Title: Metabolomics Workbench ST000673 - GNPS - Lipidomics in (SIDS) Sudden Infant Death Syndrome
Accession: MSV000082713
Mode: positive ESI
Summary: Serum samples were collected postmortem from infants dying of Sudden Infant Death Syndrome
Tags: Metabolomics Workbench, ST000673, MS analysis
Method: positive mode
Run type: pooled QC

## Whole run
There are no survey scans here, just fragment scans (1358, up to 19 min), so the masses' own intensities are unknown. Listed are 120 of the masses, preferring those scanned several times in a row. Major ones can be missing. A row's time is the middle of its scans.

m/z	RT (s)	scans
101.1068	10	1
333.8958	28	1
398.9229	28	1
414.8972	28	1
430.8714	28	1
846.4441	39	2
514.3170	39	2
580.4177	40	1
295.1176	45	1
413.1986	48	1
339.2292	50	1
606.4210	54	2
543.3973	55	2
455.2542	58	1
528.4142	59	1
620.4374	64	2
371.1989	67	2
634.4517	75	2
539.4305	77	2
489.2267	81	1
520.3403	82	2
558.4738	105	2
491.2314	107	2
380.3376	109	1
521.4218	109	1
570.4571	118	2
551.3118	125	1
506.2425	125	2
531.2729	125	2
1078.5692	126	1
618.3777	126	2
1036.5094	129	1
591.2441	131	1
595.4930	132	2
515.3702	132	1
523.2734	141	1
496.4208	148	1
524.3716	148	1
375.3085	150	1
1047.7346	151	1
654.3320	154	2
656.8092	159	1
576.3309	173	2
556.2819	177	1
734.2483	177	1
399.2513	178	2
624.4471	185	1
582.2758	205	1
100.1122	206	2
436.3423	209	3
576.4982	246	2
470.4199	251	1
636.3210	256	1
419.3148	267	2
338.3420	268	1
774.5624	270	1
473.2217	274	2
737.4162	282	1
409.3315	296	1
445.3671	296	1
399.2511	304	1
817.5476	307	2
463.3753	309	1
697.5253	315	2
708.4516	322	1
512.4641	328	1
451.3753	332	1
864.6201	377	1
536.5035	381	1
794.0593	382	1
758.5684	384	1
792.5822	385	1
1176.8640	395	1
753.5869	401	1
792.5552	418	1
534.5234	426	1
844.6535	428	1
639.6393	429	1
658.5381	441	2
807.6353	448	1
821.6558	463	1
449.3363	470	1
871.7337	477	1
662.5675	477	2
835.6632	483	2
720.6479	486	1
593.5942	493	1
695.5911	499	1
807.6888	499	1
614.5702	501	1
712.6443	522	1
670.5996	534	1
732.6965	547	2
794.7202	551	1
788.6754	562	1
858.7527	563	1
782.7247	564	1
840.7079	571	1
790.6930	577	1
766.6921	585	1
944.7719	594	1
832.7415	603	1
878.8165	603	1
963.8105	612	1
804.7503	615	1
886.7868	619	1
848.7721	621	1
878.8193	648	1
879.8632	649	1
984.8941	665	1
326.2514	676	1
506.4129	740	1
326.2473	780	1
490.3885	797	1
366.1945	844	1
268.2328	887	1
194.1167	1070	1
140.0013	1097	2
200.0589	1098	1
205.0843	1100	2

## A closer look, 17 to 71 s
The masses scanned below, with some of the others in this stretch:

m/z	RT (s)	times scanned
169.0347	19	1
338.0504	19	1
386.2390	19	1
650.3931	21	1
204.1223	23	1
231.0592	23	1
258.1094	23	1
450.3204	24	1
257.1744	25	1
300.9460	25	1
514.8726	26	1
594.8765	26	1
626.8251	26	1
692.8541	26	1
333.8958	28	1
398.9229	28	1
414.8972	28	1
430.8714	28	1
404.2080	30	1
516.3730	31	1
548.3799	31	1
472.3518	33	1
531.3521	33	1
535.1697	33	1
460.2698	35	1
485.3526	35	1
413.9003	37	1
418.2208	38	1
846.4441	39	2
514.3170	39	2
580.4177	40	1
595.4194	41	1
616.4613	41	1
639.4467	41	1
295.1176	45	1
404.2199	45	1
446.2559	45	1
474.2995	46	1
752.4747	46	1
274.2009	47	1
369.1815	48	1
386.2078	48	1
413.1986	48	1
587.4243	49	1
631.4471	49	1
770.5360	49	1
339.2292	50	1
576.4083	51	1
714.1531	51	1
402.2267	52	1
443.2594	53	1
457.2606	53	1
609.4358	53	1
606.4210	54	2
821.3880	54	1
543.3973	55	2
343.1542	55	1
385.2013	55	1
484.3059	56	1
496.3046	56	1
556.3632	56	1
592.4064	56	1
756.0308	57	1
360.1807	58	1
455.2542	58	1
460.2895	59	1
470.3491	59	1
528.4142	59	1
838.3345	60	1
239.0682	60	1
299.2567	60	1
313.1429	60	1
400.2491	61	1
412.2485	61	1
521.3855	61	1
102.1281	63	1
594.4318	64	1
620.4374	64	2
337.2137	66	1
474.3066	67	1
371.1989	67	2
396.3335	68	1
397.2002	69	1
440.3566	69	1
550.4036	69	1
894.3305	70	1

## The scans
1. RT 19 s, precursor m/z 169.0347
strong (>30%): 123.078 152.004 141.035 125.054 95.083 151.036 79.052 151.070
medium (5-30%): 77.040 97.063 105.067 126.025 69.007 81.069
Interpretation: Small ions: 69.007 C2HN2O+.

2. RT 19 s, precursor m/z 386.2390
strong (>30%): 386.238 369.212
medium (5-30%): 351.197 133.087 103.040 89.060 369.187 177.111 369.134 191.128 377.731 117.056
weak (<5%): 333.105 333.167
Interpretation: Losses from the precursor: NH3 to 369.212. Small ions: 117.056 C5H9O3+, 103.040 C4H7O3+, 89.060 C4H9O2+.

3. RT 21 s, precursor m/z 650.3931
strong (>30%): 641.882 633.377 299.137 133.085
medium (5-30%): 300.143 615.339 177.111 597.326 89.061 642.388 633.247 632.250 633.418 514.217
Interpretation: Small ions: 89.061 C4H9O2+.

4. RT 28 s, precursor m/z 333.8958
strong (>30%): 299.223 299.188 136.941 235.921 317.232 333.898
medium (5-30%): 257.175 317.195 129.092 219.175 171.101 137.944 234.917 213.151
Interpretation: Small ions: 129.092 C7H13O2+.

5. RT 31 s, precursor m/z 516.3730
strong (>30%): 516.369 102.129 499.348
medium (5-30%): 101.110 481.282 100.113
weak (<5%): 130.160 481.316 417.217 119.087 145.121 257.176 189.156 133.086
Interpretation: Losses from the precursor: NH3 to 499.348. Small ions: 130.160 C8H20N+, 119.087 C9H11+, 100.113 C6H14N+.

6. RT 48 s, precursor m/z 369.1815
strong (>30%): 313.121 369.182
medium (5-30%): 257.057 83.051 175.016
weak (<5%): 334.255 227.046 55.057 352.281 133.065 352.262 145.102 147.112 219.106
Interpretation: Tentative composition C21H25N2O4+. Estimated probability 0.73.
Fragment ions: 369.182 C21H25N2O4+ (precursor); 313.121 C17H17N2O4+ (loss of C4H8); 257.057 C13H9N2O4+ (loss of C8H16)

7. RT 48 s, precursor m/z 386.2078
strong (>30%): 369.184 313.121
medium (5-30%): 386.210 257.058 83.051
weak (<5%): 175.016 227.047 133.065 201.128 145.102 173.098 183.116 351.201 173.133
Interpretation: Tentative composition C19H33NO5P+. Estimated probability 0.57.
Fragment ions: 386.210 C19H33NO5P+ (precursor); 369.184 C19H30O5P+ (loss of NH3); 313.121 C15H22O5P+ (loss of C4H11N); 257.058 C11H14O5P+ (loss of C8H19N); 175.016 C6H8O4P+

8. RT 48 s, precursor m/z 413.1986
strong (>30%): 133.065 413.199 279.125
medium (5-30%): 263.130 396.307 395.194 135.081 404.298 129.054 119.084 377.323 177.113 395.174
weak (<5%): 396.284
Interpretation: Candidate ion formulas, none certain: C21H33O6S+ 0.12.

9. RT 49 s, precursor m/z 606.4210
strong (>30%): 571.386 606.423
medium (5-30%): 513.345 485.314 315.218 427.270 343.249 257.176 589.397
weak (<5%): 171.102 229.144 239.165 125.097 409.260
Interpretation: C31H60NO10+; most likely C31H56O10 as [M+NH4]+. No structure assigned. Estimated probability 0.74.
Fragment ions: 606.423 C31H60NO10+ (precursor); 589.397 C31H57O10+ (loss of NH3); 571.386 C31H55O9+ (loss of H2O + NH3); 513.345 C28H49O8+; 343.249 C19H35O5+; 315.218 C17H31O5+; 257.176 C14H25O4+; 171.102 C9H15O3+

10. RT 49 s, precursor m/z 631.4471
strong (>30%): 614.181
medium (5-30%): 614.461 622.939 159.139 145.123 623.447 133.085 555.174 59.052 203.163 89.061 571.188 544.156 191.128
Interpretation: Small ions: 159.139 C9H19O2+, 145.123 C8H17O2+, 89.061 C4H9O2+.

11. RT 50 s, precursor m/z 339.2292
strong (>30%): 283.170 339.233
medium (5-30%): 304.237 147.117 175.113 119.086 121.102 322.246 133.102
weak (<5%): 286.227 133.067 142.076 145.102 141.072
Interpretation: Tentative composition C23H31O2+. Estimated probability 0.59.
Fragment ions: 339.233 C23H31O2+ (precursor); 283.170 C19H23O2+ (loss of C4H8); 175.113 C12H15O+ (loss of C11H16O); 147.117 C11H15+ (loss of C12H16O2); 133.102 C10H13+; 121.102 C9H13+; 119.086 C9H11+

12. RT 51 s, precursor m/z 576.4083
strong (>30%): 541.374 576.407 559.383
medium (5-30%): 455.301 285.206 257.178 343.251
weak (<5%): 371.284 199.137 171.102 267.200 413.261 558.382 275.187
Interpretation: Losses from the precursor: NH3 to 559.383, H2O + NH3 to 541.374.

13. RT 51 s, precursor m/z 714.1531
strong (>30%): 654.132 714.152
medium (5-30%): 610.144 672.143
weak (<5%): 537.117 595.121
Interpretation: Losses from the precursor: C2H2O to 672.143, C2H4O2 to 654.132.

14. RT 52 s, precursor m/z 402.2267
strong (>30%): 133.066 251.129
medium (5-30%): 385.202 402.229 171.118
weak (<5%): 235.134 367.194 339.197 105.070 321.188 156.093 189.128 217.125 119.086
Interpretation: Tentative composition C23H32NO5+. Estimated probability 0.67.
Fragment ions: 402.229 C23H32NO5+ (precursor); 385.202 C23H29O5+ (loss of NH3); 251.129 C14H19O4+ (loss of C9H13NO); 171.118 C13H15+; 133.066 C9H9O+

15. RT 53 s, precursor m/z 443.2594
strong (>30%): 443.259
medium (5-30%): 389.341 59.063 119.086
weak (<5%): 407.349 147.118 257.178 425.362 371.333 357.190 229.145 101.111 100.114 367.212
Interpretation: Small ions: 147.118 C11H15+, 119.086 C9H11+.

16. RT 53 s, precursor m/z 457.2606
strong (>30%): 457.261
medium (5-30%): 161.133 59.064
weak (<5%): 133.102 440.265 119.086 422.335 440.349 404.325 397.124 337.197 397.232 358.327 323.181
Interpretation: Small ions: 161.133 C12H17+, 133.102 C10H13+, 119.086 C9H11+.

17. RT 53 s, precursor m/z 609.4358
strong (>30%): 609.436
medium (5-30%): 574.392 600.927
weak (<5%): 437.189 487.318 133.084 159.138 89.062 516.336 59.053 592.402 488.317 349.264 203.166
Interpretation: Small ions: 159.138 C9H19O2+.

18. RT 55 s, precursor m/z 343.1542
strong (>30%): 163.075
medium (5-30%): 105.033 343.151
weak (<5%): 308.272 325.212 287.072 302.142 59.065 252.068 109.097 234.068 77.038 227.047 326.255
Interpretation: [M+H]+ of C20H22O5; best candidate, uncertain: Di(propylene glycol) dibenzoate, CC(COCC(C)OC(=O)c1ccccc1)OC(=O)c1ccccc1. Estimated probability 0.69.
Chance of each structure for C20H22O5 [M+H]+: Di(propylene glycol) dibenzoate, CC(COCC(C)OC(=O)c1ccccc1)OC(=O)c1ccccc1, p=0.69; 2-(2-benzoyloxypropoxy)propyl benzoate, CC(COC(=O)c1ccccc1)OCC(C)OC(=O)c1ccccc1, p=0.09; 3-(3-benzoyloxypropoxy)propyl benzoate, O=C(OCCCOCCCOC(=O)c1ccccc1)c1ccccc1, p=0.08; 2-(1-benzoyloxypropan-2-yloxy)propyl benzoate, CC(COC(=O)c1ccccc1)OC(C)COC(=O)c1ccccc1, p=0.08; something else, p=0.06
Fragment ions: 343.151 C20H23O5+ (precursor); 163.075 C10H11O2+ (loss of C10H12O3); 105.033 C7H5O+

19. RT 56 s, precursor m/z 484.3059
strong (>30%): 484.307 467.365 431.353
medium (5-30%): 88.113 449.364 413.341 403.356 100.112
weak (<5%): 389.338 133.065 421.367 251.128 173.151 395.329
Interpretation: Small ions: 100.112 C6H14N+, 88.113 C5H14N+.

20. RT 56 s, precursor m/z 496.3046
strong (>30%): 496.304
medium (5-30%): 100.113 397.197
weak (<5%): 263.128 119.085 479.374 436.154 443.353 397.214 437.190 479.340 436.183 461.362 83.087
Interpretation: Small ions: 119.085 C9H11+, 83.087 C6H11+.

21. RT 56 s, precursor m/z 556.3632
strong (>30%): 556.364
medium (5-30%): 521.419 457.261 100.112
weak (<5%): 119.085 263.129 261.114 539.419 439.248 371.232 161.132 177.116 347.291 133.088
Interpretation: Small ions: 161.132 C12H17+, 119.085 C9H11+, 100.112 C6H14N+.

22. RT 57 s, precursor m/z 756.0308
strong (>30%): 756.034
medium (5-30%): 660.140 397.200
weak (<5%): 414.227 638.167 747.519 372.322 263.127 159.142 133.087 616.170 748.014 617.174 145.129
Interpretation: Small ions: 133.087 C6H13O3+.

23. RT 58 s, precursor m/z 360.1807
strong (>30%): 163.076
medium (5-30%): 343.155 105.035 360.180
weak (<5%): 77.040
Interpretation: Comes out with scan 18, and the two masses fit one molecule, C20H22O5, as [M+H]+ there and [M+NH4]+ here. [M+NH4]+ of C20H22O5; a weak lead is Di(propylene glycol) dibenzoate, CC(COCC(C)OC(=O)c1ccccc1)OC(=O)c1ccccc1 or something close to it. Estimated probability 0.58.
Chance of each structure for C20H22O5 [M+NH4]+: Di(propylene glycol) dibenzoate, CC(COCC(C)OC(=O)c1ccccc1)OC(=O)c1ccccc1, p=0.40; 3-(3-benzoyloxypropoxy)propyl benzoate, O=C(OCCCOCCCOC(=O)c1ccccc1)c1ccccc1, p=0.08; 2-(2-benzoyloxypropoxy)propyl benzoate, CC(COC(=O)c1ccccc1)OCC(C)OC(=O)c1ccccc1, p=0.04; 2-(1-benzoyloxypropan-2-yloxy)propyl benzoate, CC(COC(=O)c1ccccc1)OC(C)COC(=O)c1ccccc1, p=0.03; something else, p=0.45
Fragment ions: 360.180 C20H26NO5+ (precursor); 343.155 C20H23O5+ (loss of NH3); 163.076 C10H11O2+ (loss of C10H15NO3)

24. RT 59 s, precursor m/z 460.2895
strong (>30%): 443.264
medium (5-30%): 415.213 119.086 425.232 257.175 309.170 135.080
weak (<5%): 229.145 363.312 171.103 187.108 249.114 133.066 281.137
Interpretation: Losses from the precursor: NH3 to 443.264. Small ions: 119.086 C9H11+.

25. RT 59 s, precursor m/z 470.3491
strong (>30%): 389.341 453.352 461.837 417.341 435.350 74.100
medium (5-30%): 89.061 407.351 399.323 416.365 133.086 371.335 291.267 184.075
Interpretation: Unassigned.

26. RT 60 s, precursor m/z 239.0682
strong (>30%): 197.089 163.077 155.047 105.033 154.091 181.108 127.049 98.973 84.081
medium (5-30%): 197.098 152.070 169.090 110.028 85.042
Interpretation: Small ions: 84.081 C5H10N+.

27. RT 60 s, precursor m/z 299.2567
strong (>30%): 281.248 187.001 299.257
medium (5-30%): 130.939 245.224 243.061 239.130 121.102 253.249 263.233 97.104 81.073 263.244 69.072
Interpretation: Tentative composition C18H35O3+. This scan alone may not settle the call. Estimated probability 0.81.
Chance of each structure for C18H34O3 [M+H]+: 10-Oxooctadecanoic acid, CCCCCCCCC(=O)CCCCCCCCC(=O)O, p=0.09; 12-Oxooctadecanoic acid, CCCCCCC(=O)CCCCCCCCCCC(=O)O, p=0.05; 4-Oxooctadecanoic acid, CCCCCCCCCCCCCCC(=O)CCC(=O)O, p=0.03; something else, p=0.83
Fragment ions: 299.257 C18H35O3+ (precursor); 281.248 C18H33O2+ (loss of H2O); 121.102 C9H13+

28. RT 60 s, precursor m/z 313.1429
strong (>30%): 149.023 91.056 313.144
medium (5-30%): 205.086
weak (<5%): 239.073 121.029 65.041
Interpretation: Likely Benzyl butyl phthalate, CCCCOC(=O)c1ccccc1C(=O)OCc1ccccc1 or a close isomer (C19H20O4, [M+H]+). Estimated probability 0.81. Class: Benzene and substituted derivatives.
Chance of each structure for C19H20O4 [M+H]+: Benzyl butyl phthalate, CCCCOC(=O)c1ccccc1C(=O)OCc1ccccc1, p=0.45; something else, p=0.55
Fragment ions: 313.144 C19H21O4+ (precursor); 205.086 C12H13O3+ (loss of C7H8O); 149.023 C8H5O3+ (loss of C11H16O)

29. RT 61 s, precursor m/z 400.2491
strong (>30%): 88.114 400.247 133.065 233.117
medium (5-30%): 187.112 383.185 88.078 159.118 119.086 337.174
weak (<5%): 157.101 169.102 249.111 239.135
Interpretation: Small ions: 159.118 C12H15+, 119.086 C9H11+.

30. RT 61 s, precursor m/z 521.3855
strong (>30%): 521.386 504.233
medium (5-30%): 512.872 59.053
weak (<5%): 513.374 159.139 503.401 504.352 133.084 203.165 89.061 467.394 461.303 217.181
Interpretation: Small ions: 159.139 C9H19O2+, 89.061 C4H9O2+.

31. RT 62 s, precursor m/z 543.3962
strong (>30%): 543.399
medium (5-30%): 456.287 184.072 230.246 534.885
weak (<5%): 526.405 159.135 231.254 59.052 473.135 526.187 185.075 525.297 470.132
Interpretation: No annotation.

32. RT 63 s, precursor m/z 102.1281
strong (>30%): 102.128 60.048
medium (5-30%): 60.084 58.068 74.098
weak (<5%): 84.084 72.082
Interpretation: Tentative composition C6H16N+.

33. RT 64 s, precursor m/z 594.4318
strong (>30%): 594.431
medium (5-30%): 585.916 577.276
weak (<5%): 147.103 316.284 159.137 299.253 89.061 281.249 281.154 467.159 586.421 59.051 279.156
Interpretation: Small ions: 89.061 C4H9O2+.

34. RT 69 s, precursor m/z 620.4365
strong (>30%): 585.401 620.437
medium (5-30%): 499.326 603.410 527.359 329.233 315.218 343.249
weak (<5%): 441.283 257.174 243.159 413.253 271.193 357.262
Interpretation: Losses from the precursor: NH3 to 603.410, H2O + NH3 to 585.401.

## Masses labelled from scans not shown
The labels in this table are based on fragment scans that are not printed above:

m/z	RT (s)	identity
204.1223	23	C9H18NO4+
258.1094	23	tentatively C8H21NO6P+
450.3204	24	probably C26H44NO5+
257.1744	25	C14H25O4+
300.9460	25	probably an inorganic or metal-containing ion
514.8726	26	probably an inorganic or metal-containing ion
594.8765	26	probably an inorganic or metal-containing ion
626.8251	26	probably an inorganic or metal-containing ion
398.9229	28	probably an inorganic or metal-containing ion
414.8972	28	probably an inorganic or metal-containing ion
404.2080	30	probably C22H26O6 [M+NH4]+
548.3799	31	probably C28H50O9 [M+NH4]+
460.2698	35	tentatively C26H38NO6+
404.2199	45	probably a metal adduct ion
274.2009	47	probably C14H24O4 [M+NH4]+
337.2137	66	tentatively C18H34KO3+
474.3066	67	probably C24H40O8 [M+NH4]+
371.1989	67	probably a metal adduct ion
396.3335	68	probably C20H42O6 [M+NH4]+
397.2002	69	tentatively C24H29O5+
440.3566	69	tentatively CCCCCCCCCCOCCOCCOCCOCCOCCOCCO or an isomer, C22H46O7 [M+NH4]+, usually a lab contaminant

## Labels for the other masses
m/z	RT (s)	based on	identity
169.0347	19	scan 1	not assigned
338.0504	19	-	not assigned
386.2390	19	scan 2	not assigned
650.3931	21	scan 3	not assigned
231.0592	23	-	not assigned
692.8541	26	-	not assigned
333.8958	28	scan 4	not assigned
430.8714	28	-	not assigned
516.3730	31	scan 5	not assigned
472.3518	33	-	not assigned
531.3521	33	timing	probably [M+H]+ of the molecule that gives 548.3799 (C28H50O9)
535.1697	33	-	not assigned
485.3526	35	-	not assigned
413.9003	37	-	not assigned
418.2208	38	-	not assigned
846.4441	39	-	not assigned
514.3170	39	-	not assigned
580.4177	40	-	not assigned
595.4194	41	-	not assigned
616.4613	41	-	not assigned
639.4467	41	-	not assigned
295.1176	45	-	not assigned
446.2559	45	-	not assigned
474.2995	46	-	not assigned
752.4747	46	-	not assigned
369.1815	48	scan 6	tentatively C21H25N2O4+
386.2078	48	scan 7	tentatively C19H33NO5P+
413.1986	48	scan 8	not assigned
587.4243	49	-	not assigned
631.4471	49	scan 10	not assigned
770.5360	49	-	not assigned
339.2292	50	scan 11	tentatively C23H31O2+
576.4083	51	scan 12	not assigned
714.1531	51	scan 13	not assigned
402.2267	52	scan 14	tentatively C23H32NO5+
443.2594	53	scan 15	not assigned
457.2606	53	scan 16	not assigned
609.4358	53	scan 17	not assigned
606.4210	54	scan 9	probably C31H56O10 [M+NH4]+
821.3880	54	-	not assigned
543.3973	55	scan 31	not assigned
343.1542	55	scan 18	tentatively Di(propylene glycol) dibenzoate, C20H22O5 [M+H]+, usually a lab contaminant
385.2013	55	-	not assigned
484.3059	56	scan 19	not assigned
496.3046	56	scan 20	not assigned
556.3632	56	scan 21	not assigned
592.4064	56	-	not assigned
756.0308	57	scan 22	not assigned
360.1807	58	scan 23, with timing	probably [M+NH4]+ of the molecule that gives 343.1542 (tentatively Di(propylene glycol) dibenzoate), usually a lab contaminant
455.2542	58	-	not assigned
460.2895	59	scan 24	not assigned
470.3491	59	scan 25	not assigned
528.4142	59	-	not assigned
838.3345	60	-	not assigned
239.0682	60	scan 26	not assigned
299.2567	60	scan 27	tentatively C18H35O3+
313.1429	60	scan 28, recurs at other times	likely Benzyl butyl phthalate or an isomer, C19H20O4 [M+H]+, usually a lab contaminant (perhaps background, or a peak's tail)
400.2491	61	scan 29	not assigned
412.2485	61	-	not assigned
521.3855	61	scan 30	not assigned
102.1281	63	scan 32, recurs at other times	tentatively C6H16N+ (perhaps background, or a peak's tail)
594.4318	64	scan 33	not assigned
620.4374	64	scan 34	not assigned
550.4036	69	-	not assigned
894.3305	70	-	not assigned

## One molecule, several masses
- At 31 s, 2 masses probably come from one molecule, C28H50O9: 548.3799 [M+NH4]+ and 531.3521 [M+H]+.
- At 55 s, 2 masses probably come from one molecule, tentatively Di(propylene glycol) dibenzoate (C20H22O5), usually a lab contaminant: 343.1542 [M+H]+ and 360.1807 [M+NH4]+.